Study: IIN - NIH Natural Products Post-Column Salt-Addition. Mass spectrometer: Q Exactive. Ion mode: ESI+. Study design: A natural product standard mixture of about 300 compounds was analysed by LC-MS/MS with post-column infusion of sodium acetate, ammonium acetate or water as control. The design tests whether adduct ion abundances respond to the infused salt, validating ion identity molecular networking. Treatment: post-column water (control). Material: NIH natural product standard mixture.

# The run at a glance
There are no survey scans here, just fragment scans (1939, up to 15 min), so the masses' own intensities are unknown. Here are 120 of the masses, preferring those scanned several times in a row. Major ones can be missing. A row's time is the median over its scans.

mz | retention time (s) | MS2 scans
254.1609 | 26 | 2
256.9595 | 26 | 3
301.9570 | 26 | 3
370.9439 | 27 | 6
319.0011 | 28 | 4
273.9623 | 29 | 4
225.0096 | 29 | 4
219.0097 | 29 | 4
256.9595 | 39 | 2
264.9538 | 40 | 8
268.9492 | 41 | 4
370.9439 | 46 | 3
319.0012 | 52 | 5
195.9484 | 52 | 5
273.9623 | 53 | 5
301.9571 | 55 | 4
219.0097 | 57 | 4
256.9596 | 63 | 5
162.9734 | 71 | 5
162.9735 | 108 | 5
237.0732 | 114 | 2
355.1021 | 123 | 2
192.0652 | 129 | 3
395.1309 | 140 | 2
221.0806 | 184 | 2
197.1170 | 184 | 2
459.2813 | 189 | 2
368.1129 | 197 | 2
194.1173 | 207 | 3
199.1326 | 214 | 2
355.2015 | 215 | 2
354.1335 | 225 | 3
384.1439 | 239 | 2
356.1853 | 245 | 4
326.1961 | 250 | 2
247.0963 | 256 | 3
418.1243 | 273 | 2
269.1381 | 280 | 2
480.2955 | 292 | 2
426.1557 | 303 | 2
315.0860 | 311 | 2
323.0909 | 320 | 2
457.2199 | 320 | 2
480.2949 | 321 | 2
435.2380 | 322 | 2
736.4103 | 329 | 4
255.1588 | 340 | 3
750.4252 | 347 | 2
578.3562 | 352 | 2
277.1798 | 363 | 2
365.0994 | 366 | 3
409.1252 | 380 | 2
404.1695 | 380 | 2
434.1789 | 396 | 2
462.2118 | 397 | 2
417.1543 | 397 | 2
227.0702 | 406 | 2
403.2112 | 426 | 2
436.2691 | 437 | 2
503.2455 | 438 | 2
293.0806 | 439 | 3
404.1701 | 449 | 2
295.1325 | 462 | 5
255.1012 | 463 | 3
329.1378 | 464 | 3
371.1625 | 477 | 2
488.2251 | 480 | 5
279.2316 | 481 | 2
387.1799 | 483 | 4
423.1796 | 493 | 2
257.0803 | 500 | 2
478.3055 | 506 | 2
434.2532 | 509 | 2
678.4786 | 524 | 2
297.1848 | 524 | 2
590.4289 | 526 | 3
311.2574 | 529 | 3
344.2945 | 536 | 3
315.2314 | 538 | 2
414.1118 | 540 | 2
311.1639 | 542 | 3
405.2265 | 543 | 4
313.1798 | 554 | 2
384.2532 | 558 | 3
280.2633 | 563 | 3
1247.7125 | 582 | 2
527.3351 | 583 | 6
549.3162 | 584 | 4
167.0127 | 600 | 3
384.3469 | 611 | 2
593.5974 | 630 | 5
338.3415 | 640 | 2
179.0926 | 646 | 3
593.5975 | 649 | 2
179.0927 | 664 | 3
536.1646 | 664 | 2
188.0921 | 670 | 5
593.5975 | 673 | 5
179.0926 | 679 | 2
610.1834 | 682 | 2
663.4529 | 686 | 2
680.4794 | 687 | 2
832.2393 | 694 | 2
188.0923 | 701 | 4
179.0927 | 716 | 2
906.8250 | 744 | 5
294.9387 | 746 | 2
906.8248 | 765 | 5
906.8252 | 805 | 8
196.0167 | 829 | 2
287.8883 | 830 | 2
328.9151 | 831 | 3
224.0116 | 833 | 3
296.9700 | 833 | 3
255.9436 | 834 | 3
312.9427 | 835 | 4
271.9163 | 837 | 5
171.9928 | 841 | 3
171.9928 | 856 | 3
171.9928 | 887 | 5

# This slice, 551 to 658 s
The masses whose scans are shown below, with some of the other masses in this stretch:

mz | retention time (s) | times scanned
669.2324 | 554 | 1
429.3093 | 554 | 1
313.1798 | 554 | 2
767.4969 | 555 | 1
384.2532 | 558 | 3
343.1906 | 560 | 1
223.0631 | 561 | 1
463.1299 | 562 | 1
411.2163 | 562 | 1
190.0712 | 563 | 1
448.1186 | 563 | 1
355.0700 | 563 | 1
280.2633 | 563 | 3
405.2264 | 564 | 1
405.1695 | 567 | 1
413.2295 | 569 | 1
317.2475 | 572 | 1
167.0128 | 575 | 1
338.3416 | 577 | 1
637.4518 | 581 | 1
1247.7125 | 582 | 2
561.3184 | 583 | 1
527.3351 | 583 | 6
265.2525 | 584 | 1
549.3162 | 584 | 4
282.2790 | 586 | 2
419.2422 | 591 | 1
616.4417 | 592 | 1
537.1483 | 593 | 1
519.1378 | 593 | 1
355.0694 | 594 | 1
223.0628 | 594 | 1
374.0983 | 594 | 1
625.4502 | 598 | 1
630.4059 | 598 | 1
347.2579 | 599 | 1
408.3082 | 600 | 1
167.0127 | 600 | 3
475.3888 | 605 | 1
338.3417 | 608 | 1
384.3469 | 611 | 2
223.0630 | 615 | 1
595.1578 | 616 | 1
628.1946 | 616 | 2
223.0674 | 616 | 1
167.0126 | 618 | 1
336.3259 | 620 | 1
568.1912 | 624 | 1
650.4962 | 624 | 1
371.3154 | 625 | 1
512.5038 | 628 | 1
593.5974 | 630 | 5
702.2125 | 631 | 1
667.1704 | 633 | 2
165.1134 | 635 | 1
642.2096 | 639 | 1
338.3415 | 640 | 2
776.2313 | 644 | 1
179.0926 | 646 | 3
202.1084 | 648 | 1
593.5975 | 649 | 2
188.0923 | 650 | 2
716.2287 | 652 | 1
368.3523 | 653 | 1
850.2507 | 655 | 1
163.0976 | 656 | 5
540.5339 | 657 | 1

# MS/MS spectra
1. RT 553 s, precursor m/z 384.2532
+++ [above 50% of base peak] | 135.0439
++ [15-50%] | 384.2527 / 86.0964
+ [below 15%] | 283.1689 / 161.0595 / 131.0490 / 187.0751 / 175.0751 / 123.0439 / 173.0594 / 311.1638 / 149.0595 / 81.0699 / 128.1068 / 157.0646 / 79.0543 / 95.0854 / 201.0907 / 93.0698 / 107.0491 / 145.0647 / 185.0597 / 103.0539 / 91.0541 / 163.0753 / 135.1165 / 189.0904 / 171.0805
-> Putatively guineensine (C24H33NO3, [M+H]+): CC(C)CNC(=O)C=CC=CCCCCCCC=Cc1ccc2c(c1)OCO2 Chain, branch and double-bond positions are not determined. Class: Organoheterocyclic compounds / Benzodioxoles.
Assigned peaks:
m/z 81.0699 C6H9+
m/z 86.0964 C5H12N+
m/z 91.0541 C7H7+
m/z 95.0854 C7H11+
m/z 107.0491 C7H7O+
m/z 123.0439 C7H7O2+
m/z 128.1068 C7H14NO+
m/z 131.0490 C9H7O+
m/z 135.0439 C8H7O2+
m/z 149.0595 C9H9O2+
m/z 161.0595 C10H9O2+
m/z 163.0753 C10H11O2+
m/z 173.0594 C11H9O2+
m/z 175.0751 C11H11O2+
m/z 185.0597 C12H9O2+
m/z 187.0751 C12H11O2+
m/z 189.0904 C12H13O2+
m/z 201.0907 C13H13O2+
m/z 283.1689 C19H23O2+
m/z 311.1638 C20H23O3+
m/z 384.2527 precursor

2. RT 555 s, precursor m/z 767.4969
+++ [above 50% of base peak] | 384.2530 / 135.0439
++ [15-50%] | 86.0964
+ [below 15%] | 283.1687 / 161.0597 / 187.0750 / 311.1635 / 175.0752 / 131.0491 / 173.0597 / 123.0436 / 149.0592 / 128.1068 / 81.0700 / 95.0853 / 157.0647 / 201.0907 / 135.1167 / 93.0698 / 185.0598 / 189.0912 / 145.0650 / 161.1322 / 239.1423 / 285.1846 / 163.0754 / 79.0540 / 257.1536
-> Comes out with scan 1, and the two masses fit one molecule, C24H33NO3, as [M+H]+ there and [2M+H]+ here. The ion is then C48H67N2O6+.
Assigned peaks:
m/z 86.0964 C5H12N+
m/z 131.0491 C9H7O+
m/z 135.0439 C8H7O2+
m/z 161.0597 C10H9O2+
m/z 175.0752 C11H11O2+
m/z 187.0750 C12H11O2+
m/z 283.1687 C19H23O2+
m/z 311.1635 C20H23O3+
m/z 384.2530 C24H34NO3+

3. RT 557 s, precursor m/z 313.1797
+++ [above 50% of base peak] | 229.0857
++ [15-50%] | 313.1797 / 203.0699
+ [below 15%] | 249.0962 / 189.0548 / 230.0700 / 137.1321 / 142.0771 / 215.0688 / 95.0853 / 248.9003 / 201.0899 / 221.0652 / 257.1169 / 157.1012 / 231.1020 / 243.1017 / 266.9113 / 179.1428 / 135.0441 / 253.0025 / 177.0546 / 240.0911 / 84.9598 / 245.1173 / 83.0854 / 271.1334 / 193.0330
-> Likely formula C20H24O3 ([M+H]+, ion C20H25O3+). (p = 0.93).
Assigned peaks:
m/z 95.0853 C7H11+
m/z 137.1321 C10H17+
m/z 157.1012 C12H13+
m/z 189.0548 C11H9O3+
m/z 201.0899 C13H13O2+
m/z 203.0699 C12H11O3+
m/z 229.0857 C14H13O3+
m/z 231.1020 C14H15O3+
m/z 257.1169 C16H17O3+
m/z 313.1797 precursor
Possible structures for C20H24O3 [M+H]+ (probability):
CC(C)=CCCC1(C)c2c(c3c(C)cccc3oc2=O)OC1C: 0.27
C=CC1(C)CC(CC(C)C)Oc2c1c(=O)oc1cccc(C)c21 (in silico): 0.03
something else: 0.70

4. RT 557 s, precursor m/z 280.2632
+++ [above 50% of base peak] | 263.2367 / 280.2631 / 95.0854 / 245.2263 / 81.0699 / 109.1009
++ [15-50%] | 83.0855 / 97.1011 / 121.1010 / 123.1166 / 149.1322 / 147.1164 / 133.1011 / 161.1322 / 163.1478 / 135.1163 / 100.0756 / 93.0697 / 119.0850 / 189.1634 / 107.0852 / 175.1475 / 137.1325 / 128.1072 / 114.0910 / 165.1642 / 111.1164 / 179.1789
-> Ion formula C18H34NO+; adduct and structure open. (p = 1.00). Likely class: Fatty Acyls.
Assigned peaks:
m/z 81.0699 C6H9+
m/z 83.0855 C6H11+
m/z 93.0697 C7H9+
m/z 95.0854 C7H11+
m/z 97.1011 C7H13+
m/z 100.0756 C5H10NO+
m/z 107.0852 C8H11+
m/z 109.1009 C8H13+
m/z 111.1164 C8H15+
m/z 114.0910 C6H12NO+
m/z 119.0850 C9H11+
m/z 121.1010 C9H13+
m/z 123.1166 C9H15+
m/z 128.1072 C7H14NO+
m/z 133.1011 C10H13+
m/z 135.1163 C10H15+
m/z 137.1325 C10H17+
m/z 147.1164 C11H15+
m/z 149.1322 C11H17+
m/z 163.1478 C12H19+
m/z 165.1642 C12H21+
m/z 179.1789 C13H23+
m/z 245.2263 C18H29+
m/z 263.2367 C18H31O+
m/z 280.2631 precursor

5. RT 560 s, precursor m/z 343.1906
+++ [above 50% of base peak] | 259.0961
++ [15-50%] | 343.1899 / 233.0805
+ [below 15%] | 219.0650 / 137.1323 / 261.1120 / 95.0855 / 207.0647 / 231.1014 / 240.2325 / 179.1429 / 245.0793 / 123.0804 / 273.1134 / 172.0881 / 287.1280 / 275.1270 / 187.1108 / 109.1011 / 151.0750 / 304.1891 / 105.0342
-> Likely formula C21H26O4 ([M+H]+, ion C21H27O4+). (p = 0.97).
Assigned peaks:
m/z 95.0855 C7H11+
m/z 137.1323 C10H17+
m/z 207.0647 C11H11O4+
m/z 219.0650 C12H11O4+
m/z 231.1014 C14H15O3+
m/z 233.0805 C13H13O4+
m/z 259.0961 C15H15O4+
m/z 261.1120 C15H17O4+
m/z 343.1899 precursor
Possible structures for C21H26O4 [M+H]+ (probability):
COc1cc(C)c2c3c(c(=O)oc2c1)C(C)(CCC=C(C)C)C(C)O3 (in silico): 0.18
C=CC(C)(CCC=C(C)C)c1c(OC)cc(OC)c2ccc(=O)oc12 (in silico): 0.03
something else: 0.79

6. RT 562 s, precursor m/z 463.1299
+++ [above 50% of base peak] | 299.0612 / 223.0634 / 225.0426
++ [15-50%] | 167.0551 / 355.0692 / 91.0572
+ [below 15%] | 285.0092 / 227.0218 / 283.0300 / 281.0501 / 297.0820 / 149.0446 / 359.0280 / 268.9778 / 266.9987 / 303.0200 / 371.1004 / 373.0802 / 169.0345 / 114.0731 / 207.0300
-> Likely siloxane background ion. (p = 0.92)

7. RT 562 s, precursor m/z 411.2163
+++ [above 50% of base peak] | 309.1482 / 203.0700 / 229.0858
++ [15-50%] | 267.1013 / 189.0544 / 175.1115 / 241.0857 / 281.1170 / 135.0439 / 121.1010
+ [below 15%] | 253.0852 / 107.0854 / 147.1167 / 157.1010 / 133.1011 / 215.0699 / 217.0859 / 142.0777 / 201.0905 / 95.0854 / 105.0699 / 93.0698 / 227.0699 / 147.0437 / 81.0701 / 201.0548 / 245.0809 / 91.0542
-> Best ion formula, uncertain: C25H31O5+. (p = 0.89).
Assigned peaks:
m/z 93.0698 C7H9+
m/z 95.0854 C7H11+
m/z 105.0699 C8H9+
m/z 107.0854 C8H11+
m/z 121.1010 C9H13+
m/z 133.1011 C10H13+
m/z 135.0439 C8H7O2+
m/z 147.0437 C9H7O2+
m/z 147.1167 C11H15+
m/z 157.1010 C12H13+
m/z 175.1115 C12H15O+
m/z 189.0544 C11H9O3+
m/z 201.0905 C13H13O2+
m/z 203.0700 C12H11O3+
m/z 215.0699 C13H11O3+
m/z 217.0859 C13H13O3+
m/z 227.0699 C14H11O3+
m/z 229.0858 C14H13O3+
m/z 241.0857 C15H13O3+
m/z 253.0852 C16H13O3+
m/z 267.1013 C17H15O3+
m/z 281.1170 C18H17O3+
m/z 309.1482 C20H21O3+

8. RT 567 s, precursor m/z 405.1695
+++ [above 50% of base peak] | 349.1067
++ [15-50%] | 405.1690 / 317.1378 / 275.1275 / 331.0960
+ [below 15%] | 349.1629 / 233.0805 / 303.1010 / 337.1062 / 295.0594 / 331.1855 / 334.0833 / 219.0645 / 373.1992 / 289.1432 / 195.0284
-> Ion formula C25H25O5+; adduct and structure open. (p = 1.00). Likely class: Isoflavonoids.
Assigned peaks:
m/z 233.0805 C13H13O4+
m/z 275.1275 C16H19O4+
m/z 303.1010 C20H15O3+
m/z 317.1378 C18H21O5+
m/z 331.0960 C21H15O4+
m/z 337.1062 C20H17O5+
m/z 349.1067 C21H17O5+
m/z 405.1690 precursor

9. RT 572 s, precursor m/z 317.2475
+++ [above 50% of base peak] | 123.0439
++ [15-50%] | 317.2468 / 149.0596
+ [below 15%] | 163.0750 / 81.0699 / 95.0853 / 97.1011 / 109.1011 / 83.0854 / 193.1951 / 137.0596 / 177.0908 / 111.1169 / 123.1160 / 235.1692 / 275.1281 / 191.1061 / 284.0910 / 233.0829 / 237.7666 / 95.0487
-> Ion formula C21H33O2+; adduct and structure open. (p = 1.00).
Assigned peaks:
m/z 81.0699 C6H9+
m/z 83.0854 C6H11+
m/z 95.0853 C7H11+
m/z 97.1011 C7H13+
m/z 109.1011 C8H13+
m/z 123.0439 C7H7O2+
m/z 149.0596 C9H9O2+
m/z 163.0750 C10H11O2+
m/z 317.2468 precursor

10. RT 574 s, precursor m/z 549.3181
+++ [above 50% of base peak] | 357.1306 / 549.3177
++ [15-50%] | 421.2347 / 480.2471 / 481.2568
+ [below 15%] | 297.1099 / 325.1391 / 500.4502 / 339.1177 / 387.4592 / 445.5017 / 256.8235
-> [M+Na]+ of C32H46O6; a weak lead is C=C(C)C(CC=C(C)C)CC1(CC=C(C)C)C(=O)C2=C(OC(C)C(C)C2=O)C(C(CCC)CC(=O)O)=C1O or something close to it. (p = 0.52).
Assigned peaks:
m/z 297.1099 C16H18NaO4+
m/z 357.1306 C18H22NaO6+
m/z 421.2347 C25H34NaO4+
m/z 480.2471 C27H37NaO6+•
m/z 549.3177 precursor
Possible structures for C32H46O6 [M+Na]+ (probability):
C=C(C)C(CC=C(C)C)CC1(CC=C(C)C)C(=O)C2=C(OC(C)C(C)C2=O)C(C(CCC)CC(=O)O)=C1O: 0.24
C=C(C)CCC1(CC2CC(C(=C)C)C2(C)C)C(=O)C2=C(OC(C)C(C)C2=O)C(C(CCC)CC(=O)O)=C1O: 0.20
C=C(C)C1C(CC2(CC=C(C)C)C(=O)C(C(CCC)CC(=O)O)=C3OC(C)(C)CC(=O)C3=C2O)CC1(C)C: 0.07
C=C(C)CCC(CC1(CC=C(C)C)C(=O)C(C(CCC)CC(=O)O)=C(O)C2=C1OC(C)C(C)C2=O)C(=C)C: 0.06
something else: 0.43

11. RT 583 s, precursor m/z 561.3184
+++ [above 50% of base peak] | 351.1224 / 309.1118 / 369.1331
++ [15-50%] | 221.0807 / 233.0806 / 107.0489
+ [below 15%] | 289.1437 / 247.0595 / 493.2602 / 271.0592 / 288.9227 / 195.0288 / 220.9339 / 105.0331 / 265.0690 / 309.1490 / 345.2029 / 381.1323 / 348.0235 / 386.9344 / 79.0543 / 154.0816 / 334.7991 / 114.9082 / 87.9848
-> Likely formula C35H44O6 ([M+H]+, ion C35H45O6+). (p = 0.97).
Assigned peaks:
m/z 107.0489 C7H7O+
m/z 195.0288 C9H7O5+
m/z 221.0807 C12H13O4+
m/z 233.0806 C13H13O4+
m/z 247.0595 C13H11O5+
m/z 271.0592 C15H11O5+
m/z 289.1437 C17H21O4+
m/z 309.1118 C19H17O4+
m/z 351.1224 C21H19O5+
m/z 369.1331 C21H21O6+
Possible structures for C35H44O6 [M+H]+ (probability):
Brasiliensophyllic acid b, C=C(C)C1CC(CC2(CC=C(C)C)C(=O)C3=C(OC(C)C(C)C3=O)C(C(CC(=O)O)c3ccccc3)=C2O)C1(C)C: 0.29
C=C(C)C(CC=C(C)C)CC1(CC=C(C)C)C(=O)C(C(CC(=O)O)c2ccccc2)=C(O)C2=C1OC(C)C(C)C2=O: 0.22
something else: 0.49

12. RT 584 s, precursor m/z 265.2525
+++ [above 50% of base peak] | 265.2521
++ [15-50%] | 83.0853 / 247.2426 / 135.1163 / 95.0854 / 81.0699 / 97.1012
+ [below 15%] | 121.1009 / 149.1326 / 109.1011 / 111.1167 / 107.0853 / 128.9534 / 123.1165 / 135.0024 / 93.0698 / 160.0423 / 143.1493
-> Ion formula C18H33O+; adduct and structure open. (p = 1.00). Likely class: Fatty Acyls.
Assigned peaks:
m/z 81.0699 C6H9+
m/z 83.0853 C6H11+
m/z 93.0698 C7H9+
m/z 95.0854 C7H11+
m/z 97.1012 C7H13+
m/z 107.0853 C8H11+
m/z 109.1011 C8H13+
m/z 111.1167 C8H15+
m/z 121.1009 C9H13+
m/z 123.1165 C9H15+
m/z 135.1163 C10H15+
m/z 149.1326 C11H17+
m/z 247.2426 C18H31+
m/z 265.2521 precursor

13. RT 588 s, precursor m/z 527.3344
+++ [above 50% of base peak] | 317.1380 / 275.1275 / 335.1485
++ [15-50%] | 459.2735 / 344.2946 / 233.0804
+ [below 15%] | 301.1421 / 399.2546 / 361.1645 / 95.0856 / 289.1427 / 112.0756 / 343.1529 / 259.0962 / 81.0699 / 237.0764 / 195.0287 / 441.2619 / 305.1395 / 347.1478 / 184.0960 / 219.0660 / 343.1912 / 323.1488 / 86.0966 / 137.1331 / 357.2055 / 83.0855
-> This mass peaks at the same time as that of scan 10, and the two masses fit one molecule, C32H46O6, as [M+Na]+ there and [M+H]+ here. That would make the ion C32H47O6+.
Assigned peaks:
m/z 233.0804 C13H13O4+
m/z 275.1275 C16H19O4+
m/z 317.1380 C18H21O5+
m/z 335.1485 C18H23O6+
m/z 459.2735 C27H39O6+
Possible structures for C32H46O6 [M+H]+ (probability):
C=C(C)C(CC=C(C)C)CC1(CC=C(C)C)C(=O)C2=C(OC(C)C(C)C2=O)C(C(CCC)CC(=O)O)=C1O: 0.45
Inophylloidic acid, C=C(C)CCC1(CC2CC(C(=C)C)C2(C)C)C(=O)C(C(CCC)CC(=O)O)=C2OC(C)C(C)C(=O)C2=C1O: 0.14
C=C(C)CCC(CC1(CC=C(C)C)C(=O)C(C(CCC)CC(=O)O)=C(O)C2=C1OC(C)C(C)C2=O)C(=C)C: 0.12
something else: 0.29

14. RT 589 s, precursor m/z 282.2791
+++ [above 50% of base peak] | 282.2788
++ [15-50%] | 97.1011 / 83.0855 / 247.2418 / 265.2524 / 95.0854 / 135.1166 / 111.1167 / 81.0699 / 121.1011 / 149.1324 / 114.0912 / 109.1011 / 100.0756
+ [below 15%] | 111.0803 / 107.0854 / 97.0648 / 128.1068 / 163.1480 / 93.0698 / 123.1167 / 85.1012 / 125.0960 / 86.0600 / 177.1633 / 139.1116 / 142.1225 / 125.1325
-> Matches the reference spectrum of FA 18:1 amide: C18H35NO, ion [M+H]+. The chain is known only by its carbons and double bonds.
Assigned peaks:
m/z 81.0699 C6H9+
m/z 83.0855 C6H11+
m/z 85.1012 C6H13+
m/z 86.0600 C4H8NO+
m/z 93.0698 C7H9+
m/z 95.0854 C7H11+
m/z 97.0648 C6H9O+
m/z 97.1011 C7H13+
m/z 100.0756 C5H10NO+
m/z 107.0854 C8H11+
m/z 109.1011 C8H13+
m/z 111.0803 C7H11O+
m/z 111.1167 C8H15+
m/z 114.0912 C6H12NO+
m/z 121.1011 C9H13+
m/z 123.1167 C9H15+
m/z 125.0960 C8H13O+
m/z 125.1325 C9H17+
m/z 128.1068 C7H14NO+
m/z 135.1166 C10H15+
m/z 139.1116 C9H15O+
m/z 142.1225 C8H16NO+
m/z 149.1324 C11H17+
m/z 247.2418 C18H31+
m/z 265.2524 C18H33O+
m/z 282.2788 precursor

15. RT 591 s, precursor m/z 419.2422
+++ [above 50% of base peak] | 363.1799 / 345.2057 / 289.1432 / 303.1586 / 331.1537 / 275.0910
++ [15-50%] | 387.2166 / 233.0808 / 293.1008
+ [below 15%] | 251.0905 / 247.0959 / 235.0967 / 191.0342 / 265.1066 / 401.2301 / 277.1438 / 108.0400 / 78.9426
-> Ion formula C24H35O6+; adduct and structure open. (p = 1.00).
Assigned peaks:
m/z 191.0342 C10H7O4+
m/z 233.0808 C13H13O4+
m/z 235.0967 C13H15O4+
m/z 247.0959 C14H15O4+
m/z 251.0905 C13H15O5+
m/z 265.1066 C14H17O5+
m/z 275.0910 C15H15O5+
m/z 289.1432 C17H21O4+
m/z 293.1008 C15H17O6+
m/z 303.1586 C18H23O4+
m/z 331.1537 C19H23O5+
m/z 345.2057 C21H29O4+
m/z 363.1799 C20H27O6+
m/z 387.2166 C23H31O5+

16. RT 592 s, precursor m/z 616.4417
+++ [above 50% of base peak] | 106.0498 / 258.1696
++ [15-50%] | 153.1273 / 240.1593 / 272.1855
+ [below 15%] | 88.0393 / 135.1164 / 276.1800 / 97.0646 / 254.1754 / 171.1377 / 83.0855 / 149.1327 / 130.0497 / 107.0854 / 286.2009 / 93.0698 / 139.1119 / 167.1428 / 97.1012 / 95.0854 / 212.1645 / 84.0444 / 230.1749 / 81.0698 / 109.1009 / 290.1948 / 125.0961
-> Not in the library, but it fragments like 3-hydroxy-2-[3-[3-(3-hydroxy-6-methylheptanoyl)oxy-6-methylheptanoyl]oxy-8-methylnonanoyl]amino]propanoic acid (CC(C)CCCCC(CC(=O)NC(CO)C(=O)O)OC(=O)CC(CCC(C)C)OC(=O)CC(O)CCC(C)C) offset by +56.0626 = +C4H8. (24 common, 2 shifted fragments) Ion C33H62NO9+, neutral C33H61NO9. Treat the relationship as a lead only.
Assigned peaks:
m/z 81.0698 C6H9+
m/z 83.0855 C6H11+
m/z 84.0444 C4H6NO+
m/z 88.0393 C3H6NO2+
m/z 93.0698 C7H9+
m/z 95.0854 C7H11+
m/z 97.0646 C6H9O+
m/z 97.1012 C7H13+
m/z 106.0498 C3H8NO3+
m/z 107.0854 C8H11+
m/z 109.1009 C8H13+
m/z 125.0961 C8H13O+
m/z 130.0497 C5H8NO3+
m/z 135.1164 C10H15+
m/z 139.1119 C9H15O+
m/z 149.1327 C11H17+
m/z 153.1273 C10H17O+
m/z 171.1377 C10H19O2+
m/z 212.1645 C12H22NO2+
m/z 230.1749 C12H24NO3+
m/z 240.1593 C13H22NO3+
m/z 258.1696 C13H24NO4+
m/z 276.1800 C13H26NO5+
m/z 286.2009 C15H28NO4+

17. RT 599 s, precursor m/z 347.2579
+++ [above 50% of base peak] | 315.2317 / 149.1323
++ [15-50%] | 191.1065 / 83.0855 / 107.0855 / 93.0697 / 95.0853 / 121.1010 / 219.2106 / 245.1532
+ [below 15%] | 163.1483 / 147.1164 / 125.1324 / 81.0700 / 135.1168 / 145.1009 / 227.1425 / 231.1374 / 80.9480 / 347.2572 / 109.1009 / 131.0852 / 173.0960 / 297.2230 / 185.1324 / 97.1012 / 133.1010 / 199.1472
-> Ion formula C22H35O3+; adduct and structure open. (p = 1.00).
Assigned peaks:
m/z 81.0700 C6H9+
m/z 83.0855 C6H11+
m/z 93.0697 C7H9+
m/z 95.0853 C7H11+
m/z 97.1012 C7H13+
m/z 107.0855 C8H11+
m/z 109.1009 C8H13+
m/z 121.1010 C9H13+
m/z 125.1324 C9H17+
m/z 131.0852 C10H11+
m/z 133.1010 C10H13+
m/z 135.1168 C10H15+
m/z 145.1009 C11H13+
m/z 147.1164 C11H15+
m/z 149.1323 C11H17+
m/z 163.1483 C12H19+
m/z 173.0960 C12H13O+
m/z 185.1324 C14H17+
m/z 191.1065 C12H15O2+
m/z 199.1472 C15H19+
m/z 219.2106 C16H27+
m/z 231.1374 C15H19O2+
m/z 245.1532 C16H21O2+
m/z 315.2317 C21H31O2+
m/z 347.2572 precursor

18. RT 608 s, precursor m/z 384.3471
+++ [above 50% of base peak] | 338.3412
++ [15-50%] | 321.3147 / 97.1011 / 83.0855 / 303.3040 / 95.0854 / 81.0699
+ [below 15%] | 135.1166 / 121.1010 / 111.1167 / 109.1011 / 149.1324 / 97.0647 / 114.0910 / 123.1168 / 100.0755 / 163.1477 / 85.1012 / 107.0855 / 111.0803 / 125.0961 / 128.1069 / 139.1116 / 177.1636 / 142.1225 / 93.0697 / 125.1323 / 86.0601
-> Likely formula C23H45NO3 ([M+H]+, ion C23H46NO3+). (p = 0.98).
Assigned peaks:
m/z 81.0699 C6H9+
m/z 83.0855 C6H11+
m/z 85.1012 C6H13+
m/z 93.0697 C7H9+
m/z 95.0854 C7H11+
m/z 97.0647 C6H9O+
m/z 97.1011 C7H13+
m/z 100.0755 C5H10NO+
m/z 107.0855 C8H11+
m/z 109.1011 C8H13+
m/z 111.0803 C7H11O+
m/z 111.1167 C8H15+
m/z 114.0910 C6H12NO+
m/z 121.1010 C9H13+
m/z 123.1168 C9H15+
m/z 125.0961 C8H13O+
m/z 128.1069 C7H14NO+
m/z 135.1166 C10H15+
m/z 139.1116 C9H15O+
m/z 142.1225 C8H16NO+
m/z 149.1324 C11H17+
m/z 163.1477 C12H19+
m/z 177.1636 C13H21+
m/z 303.3040 C22H39+
m/z 321.3147 C22H41O+
m/z 338.3412 C22H44NO+
Possible structures for C23H45NO3 [M+H]+ (probability):
23-amino-23-oxotricosanoic acid, NC(=O)CCCCCCCCCCCCCCCCCCCCCC(=O)O: 0.14
something else: 0.86

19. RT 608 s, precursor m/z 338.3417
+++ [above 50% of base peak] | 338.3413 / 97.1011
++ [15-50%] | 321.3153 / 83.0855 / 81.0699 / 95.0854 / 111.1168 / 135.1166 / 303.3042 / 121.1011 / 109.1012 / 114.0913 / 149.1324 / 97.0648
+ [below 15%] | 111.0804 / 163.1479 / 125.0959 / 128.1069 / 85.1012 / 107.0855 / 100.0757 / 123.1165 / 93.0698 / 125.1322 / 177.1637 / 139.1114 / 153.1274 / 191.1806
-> Ion formula C22H44NO+; adduct and structure open. (p = 1.00). Likely class: Fatty Acyls.
Assigned peaks:
m/z 81.0699 C6H9+
m/z 83.0855 C6H11+
m/z 85.1012 C6H13+
m/z 93.0698 C7H9+
m/z 95.0854 C7H11+
m/z 97.0648 C6H9O+
m/z 97.1011 C7H13+
m/z 100.0757 C5H10NO+
m/z 107.0855 C8H11+
m/z 109.1012 C8H13+
m/z 111.0804 C7H11O+
m/z 111.1168 C8H15+
m/z 114.0913 C6H12NO+
m/z 121.1011 C9H13+
m/z 123.1165 C9H15+
m/z 125.0959 C8H13O+
m/z 125.1322 C9H17+
m/z 128.1069 C7H14NO+
m/z 135.1166 C10H15+
m/z 139.1114 C9H15O+
m/z 149.1324 C11H17+
m/z 153.1274 C10H17O+
m/z 163.1479 C12H19+
m/z 177.1637 C13H21+
m/z 303.3042 C22H39+
m/z 321.3153 C22H41O+
m/z 338.3413 precursor

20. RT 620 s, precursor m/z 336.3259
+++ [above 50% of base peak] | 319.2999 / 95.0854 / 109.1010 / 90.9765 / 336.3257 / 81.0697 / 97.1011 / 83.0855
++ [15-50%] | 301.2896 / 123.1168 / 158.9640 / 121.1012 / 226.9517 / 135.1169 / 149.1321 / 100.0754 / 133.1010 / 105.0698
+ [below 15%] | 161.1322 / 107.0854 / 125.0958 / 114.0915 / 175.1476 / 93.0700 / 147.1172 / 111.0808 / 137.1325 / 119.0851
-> Likely formula C22H41NO ([M+H]+, ion C22H42NO+). (p = 0.92).
Assigned peaks:
m/z 81.0697 C6H9+
m/z 83.0855 C6H11+
m/z 93.0700 C7H9+
m/z 95.0854 C7H11+
m/z 97.1011 C7H13+
m/z 100.0754 C5H10NO+
m/z 105.0698 C8H9+
m/z 107.0854 C8H11+
m/z 109.1010 C8H13+
m/z 111.0808 C7H11O+
m/z 114.0915 C6H12NO+
m/z 119.0851 C9H11+
m/z 121.1012 C9H13+
m/z 123.1168 C9H15+
m/z 125.0958 C8H13O+
m/z 133.1010 C10H13+
m/z 135.1169 C10H15+
m/z 137.1325 C10H17+
m/z 147.1172 C11H15+
m/z 149.1321 C11H17+
m/z 161.1322 C12H17+
m/z 175.1476 C13H19+
m/z 301.2896 C22H37+
m/z 319.2999 C22H39O+
m/z 336.3257 precursor

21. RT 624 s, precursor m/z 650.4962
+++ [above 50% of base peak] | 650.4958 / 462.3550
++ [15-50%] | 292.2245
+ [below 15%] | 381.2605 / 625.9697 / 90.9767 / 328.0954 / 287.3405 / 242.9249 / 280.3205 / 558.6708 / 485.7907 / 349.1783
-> Likely formula C36H69NO7 ([M+Na]+, ion C36H69NNaO7+). (p = 0.96). Likely class: Fatty Acyls.
Assigned peaks:
m/z 292.2245 C16H31NNaO2+
m/z 381.2605 C20H38NaO5+
m/z 462.3550 C26H49NNaO4+
m/z 650.4958 precursor

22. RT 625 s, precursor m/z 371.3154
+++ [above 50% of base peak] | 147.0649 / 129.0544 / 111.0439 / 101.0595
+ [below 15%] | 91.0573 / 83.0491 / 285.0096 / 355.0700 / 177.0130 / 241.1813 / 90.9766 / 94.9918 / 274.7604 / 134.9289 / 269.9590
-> [M+H]+ of C22H42O4. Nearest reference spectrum Di(2-ethylhexyl) adipate, CCCCC(CC)COC(=O)CCCCC(=O)OCC(CC)CCCC; the fit is partial, so an isomer is as likely. Belongs to Lipids and lipid-like molecules > Fatty Acyls.
Assigned peaks:
m/z 101.0595 C5H9O2+
m/z 111.0439 C6H7O2+
m/z 129.0544 C6H9O3+
m/z 147.0649 C6H11O4+

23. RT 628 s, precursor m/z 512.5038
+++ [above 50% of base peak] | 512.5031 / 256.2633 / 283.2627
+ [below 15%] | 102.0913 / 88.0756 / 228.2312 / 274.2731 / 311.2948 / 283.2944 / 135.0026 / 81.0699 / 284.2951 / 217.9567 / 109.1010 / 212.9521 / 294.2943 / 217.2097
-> Ion formula C32H66NO3+; adduct and structure open. (p = 0.99).
Assigned peaks:
m/z 88.0756 C4H10NO+
m/z 102.0913 C5H12NO+
m/z 228.2312 C14H30NO+
m/z 256.2633 C16H34NO+
m/z 274.2731 C16H36NO2+
m/z 283.2627 C18H35O2+
m/z 311.2948 C20H39O2+
m/z 512.5031 precursor

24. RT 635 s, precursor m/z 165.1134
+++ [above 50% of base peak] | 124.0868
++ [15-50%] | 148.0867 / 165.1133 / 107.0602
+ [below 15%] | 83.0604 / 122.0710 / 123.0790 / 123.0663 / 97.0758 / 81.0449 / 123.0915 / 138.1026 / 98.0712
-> Ion formula C8H13N4+; adduct and structure open. (p = 1.00).
Assigned peaks:
m/z 83.0604 C4H7N2+
m/z 107.0602 C6H7N2+
m/z 122.0710 C6H8N3+
m/z 124.0868 C6H10N3+
m/z 148.0867 C8H10N3+
m/z 165.1133 precursor

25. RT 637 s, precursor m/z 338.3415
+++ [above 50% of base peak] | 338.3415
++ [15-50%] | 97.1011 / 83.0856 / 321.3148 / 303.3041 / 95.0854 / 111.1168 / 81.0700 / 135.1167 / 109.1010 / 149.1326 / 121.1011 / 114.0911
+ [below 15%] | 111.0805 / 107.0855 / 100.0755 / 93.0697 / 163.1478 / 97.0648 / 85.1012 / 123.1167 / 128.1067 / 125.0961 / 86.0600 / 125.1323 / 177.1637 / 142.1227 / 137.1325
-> Likely formula C22H43NO ([M+H]+, ion C22H44NO+). (p = 0.97). Likely class: Fatty Acyls.
Assigned peaks:
m/z 81.0700 C6H9+
m/z 83.0856 C6H11+
m/z 85.1012 C6H13+
m/z 86.0600 C4H8NO+
m/z 93.0697 C7H9+
m/z 95.0854 C7H11+
m/z 97.0648 C6H9O+
m/z 97.1011 C7H13+
m/z 100.0755 C5H10NO+
m/z 107.0855 C8H11+
m/z 109.1010 C8H13+
m/z 111.0805 C7H11O+
m/z 111.1168 C8H15+
m/z 114.0911 C6H12NO+
m/z 121.1011 C9H13+
m/z 123.1167 C9H15+
m/z 125.0961 C8H13O+
m/z 125.1323 C9H17+
m/z 128.1067 C7H14NO+
m/z 135.1167 C10H15+
m/z 137.1325 C10H17+
m/z 142.1227 C8H16NO+
m/z 149.1326 C11H17+
m/z 163.1478 C12H19+
m/z 177.1637 C13H21+
m/z 303.3041 C22H39+
m/z 321.3148 C22H41O+
m/z 338.3415 precursor

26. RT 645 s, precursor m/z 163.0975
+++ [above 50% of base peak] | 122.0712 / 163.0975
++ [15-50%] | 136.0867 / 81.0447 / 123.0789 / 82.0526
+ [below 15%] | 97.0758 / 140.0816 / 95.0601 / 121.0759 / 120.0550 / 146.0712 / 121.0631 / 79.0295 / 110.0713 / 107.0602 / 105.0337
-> Ion formula C8H11N4+; adduct and structure open. (p = 1.00).
Assigned peaks:
m/z 81.0447 C4H5N2+
m/z 95.0601 C5H7N2+
m/z 97.0758 C5H9N2+
m/z 122.0712 C6H8N3+
m/z 123.0789 C6H9N3+•
m/z 136.0867 C7H10N3+
m/z 163.0975 precursor

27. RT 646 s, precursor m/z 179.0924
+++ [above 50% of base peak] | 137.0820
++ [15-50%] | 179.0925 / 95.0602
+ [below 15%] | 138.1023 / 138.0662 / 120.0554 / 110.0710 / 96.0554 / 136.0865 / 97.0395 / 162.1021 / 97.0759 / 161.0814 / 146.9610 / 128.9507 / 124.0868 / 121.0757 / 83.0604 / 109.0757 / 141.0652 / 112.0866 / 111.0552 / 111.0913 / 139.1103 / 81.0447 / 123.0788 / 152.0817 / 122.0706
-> Ion formula C8H11N4O+; adduct and structure open. (p = 1.00).
Assigned peaks:
m/z 95.0602 C5H7N2+
m/z 96.0554 C4H6N3+
m/z 110.0710 C5H8N3+
m/z 120.0554 C6H6N3+
m/z 136.0865 C7H10N3+
m/z 137.0820 C6H9N4+
m/z 138.0662 C6H8N3O+
m/z 179.0925 precursor

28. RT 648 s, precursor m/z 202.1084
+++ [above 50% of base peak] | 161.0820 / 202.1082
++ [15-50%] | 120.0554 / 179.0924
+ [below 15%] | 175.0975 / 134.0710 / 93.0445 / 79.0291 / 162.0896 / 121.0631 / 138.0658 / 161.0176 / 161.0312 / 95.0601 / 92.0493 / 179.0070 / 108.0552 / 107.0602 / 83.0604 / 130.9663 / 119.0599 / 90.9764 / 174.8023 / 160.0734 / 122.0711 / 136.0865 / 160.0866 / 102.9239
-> Ion formula C10H12N5+; adduct and structure open. (p = 0.99).
Assigned peaks:
m/z 79.0291 C4H3N2+
m/z 93.0445 C5H5N2+
m/z 120.0554 C6H6N3+
m/z 134.0710 C7H8N3+
m/z 161.0820 C8H9N4+
m/z 175.0975 C9H11N4+
m/z 202.1082 precursor

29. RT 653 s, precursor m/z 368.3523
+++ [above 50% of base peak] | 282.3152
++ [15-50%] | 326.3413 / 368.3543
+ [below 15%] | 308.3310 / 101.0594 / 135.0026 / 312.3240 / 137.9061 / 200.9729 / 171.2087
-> Ion formula C23H46NO2+; adduct and structure open. (p = 0.98).
Assigned peaks:
m/z 101.0594 C5H9O2+
m/z 282.3152 C19H40N+
m/z 308.3310 C21H42N+
m/z 326.3413 C21H44NO+
m/z 368.3543 precursor

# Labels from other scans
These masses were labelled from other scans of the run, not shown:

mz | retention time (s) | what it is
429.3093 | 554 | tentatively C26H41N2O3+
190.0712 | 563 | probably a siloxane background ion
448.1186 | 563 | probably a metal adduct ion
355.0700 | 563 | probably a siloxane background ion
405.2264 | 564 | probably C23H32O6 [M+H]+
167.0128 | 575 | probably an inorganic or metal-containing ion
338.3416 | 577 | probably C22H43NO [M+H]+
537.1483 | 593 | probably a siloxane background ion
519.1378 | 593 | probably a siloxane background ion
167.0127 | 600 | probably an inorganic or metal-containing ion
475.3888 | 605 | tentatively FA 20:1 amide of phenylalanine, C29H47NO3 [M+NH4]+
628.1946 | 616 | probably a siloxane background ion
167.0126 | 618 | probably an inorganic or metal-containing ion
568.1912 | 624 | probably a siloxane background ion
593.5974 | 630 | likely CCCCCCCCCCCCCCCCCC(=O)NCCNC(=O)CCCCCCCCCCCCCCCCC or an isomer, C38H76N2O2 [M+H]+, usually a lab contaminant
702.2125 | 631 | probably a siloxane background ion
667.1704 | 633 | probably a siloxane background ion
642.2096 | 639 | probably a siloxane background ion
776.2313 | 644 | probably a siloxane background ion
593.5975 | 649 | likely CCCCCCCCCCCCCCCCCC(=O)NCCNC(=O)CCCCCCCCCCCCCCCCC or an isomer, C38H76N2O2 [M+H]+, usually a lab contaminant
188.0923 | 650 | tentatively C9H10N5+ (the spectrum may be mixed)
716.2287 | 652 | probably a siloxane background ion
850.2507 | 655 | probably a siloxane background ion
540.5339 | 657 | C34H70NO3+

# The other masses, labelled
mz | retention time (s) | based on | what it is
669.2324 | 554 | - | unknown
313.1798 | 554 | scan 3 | probably C20H24O3 [M+H]+
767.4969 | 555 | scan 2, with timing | probably [2M+H]+ of the molecule that gives 384.2532 (putatively guineensine or an isomer)
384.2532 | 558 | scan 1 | putatively guineensine or an isomer, C24H33NO3 [M+H]+
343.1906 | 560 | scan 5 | probably C21H26O4 [M+H]+
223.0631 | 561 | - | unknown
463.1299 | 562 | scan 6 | probably a siloxane background ion
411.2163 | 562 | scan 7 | tentatively C25H31O5+
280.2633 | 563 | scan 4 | C18H34NO+
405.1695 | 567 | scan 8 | C25H25O5+
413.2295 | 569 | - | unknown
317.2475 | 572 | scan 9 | C21H33O2+
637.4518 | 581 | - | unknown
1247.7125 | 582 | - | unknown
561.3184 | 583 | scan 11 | probably C35H44O6 [M+H]+
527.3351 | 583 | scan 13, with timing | probably [M+H]+ of the molecule that gives 549.3162 (C32H46O6)
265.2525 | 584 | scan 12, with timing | probably [M+H-NH3]+ of the molecule that gives 282.2790 (putatively FA 18:1 amide), usually a lab contaminant
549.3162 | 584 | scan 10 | tentatively C=C(C)C(CC=C(C)C)CC1(CC=C(C)C)C(=O)C2=C(OC(C)C(C)C2=O)C(C(CCC)CC(=O)O)=C1O or an isomer, C32H46O6 [M+Na]+
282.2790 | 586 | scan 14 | putatively FA 18:1 amide, C18H35NO [M+H]+, usually a lab contaminant
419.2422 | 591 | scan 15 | C24H35O6+
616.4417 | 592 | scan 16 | C33H62NO9+
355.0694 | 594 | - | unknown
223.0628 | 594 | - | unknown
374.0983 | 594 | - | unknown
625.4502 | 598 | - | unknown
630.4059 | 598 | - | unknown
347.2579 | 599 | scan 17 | C22H35O3+
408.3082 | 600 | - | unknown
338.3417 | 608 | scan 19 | C22H44NO+
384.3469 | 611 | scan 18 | probably C23H45NO3 [M+H]+
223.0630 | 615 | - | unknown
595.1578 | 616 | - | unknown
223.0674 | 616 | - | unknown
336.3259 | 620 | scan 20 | probably C22H41NO [M+H]+
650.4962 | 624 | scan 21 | probably C36H69NO7 [M+Na]+
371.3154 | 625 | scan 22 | tentatively Di(2-ethylhexyl) adipate or an isomer, C22H42O4 [M+H]+, usually a lab contaminant
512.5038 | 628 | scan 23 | C32H66NO3+
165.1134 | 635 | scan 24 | C8H13N4+
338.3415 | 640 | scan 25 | probably C22H43NO [M+H]+
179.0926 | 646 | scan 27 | C8H11N4O+
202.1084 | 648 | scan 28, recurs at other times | C10H12N5+ (perhaps background, or a peak's tail)
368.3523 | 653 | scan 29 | C23H46NO2+
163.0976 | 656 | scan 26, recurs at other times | C8H11N4+ (perhaps background, or a peak's tail)

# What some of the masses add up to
- At 558 s, 2 masses probably come from one molecule, putatively guineensine or an isomer (C24H33NO3): 384.2532 [M+H]+ and 767.4969 [2M+H]+.
- At 584 s, 2 masses probably come from one molecule, tentatively C=C(C)C(CC=C(C)C)CC1(CC=C(C)C)C(=O)C2=C(OC(C)C(C)C2=O)C(C(CCC)CC(=O)O)=C1O or an isomer (C32H46O6): 549.3162 [M+Na]+ and 527.3351 [M+H]+.
- At 586 s, 2 masses probably come from one molecule, putatively FA 18:1 amide (C18H35NO), usually a lab contaminant: 282.2790 [M+H]+ and 265.2525 [M+H-NH3]+.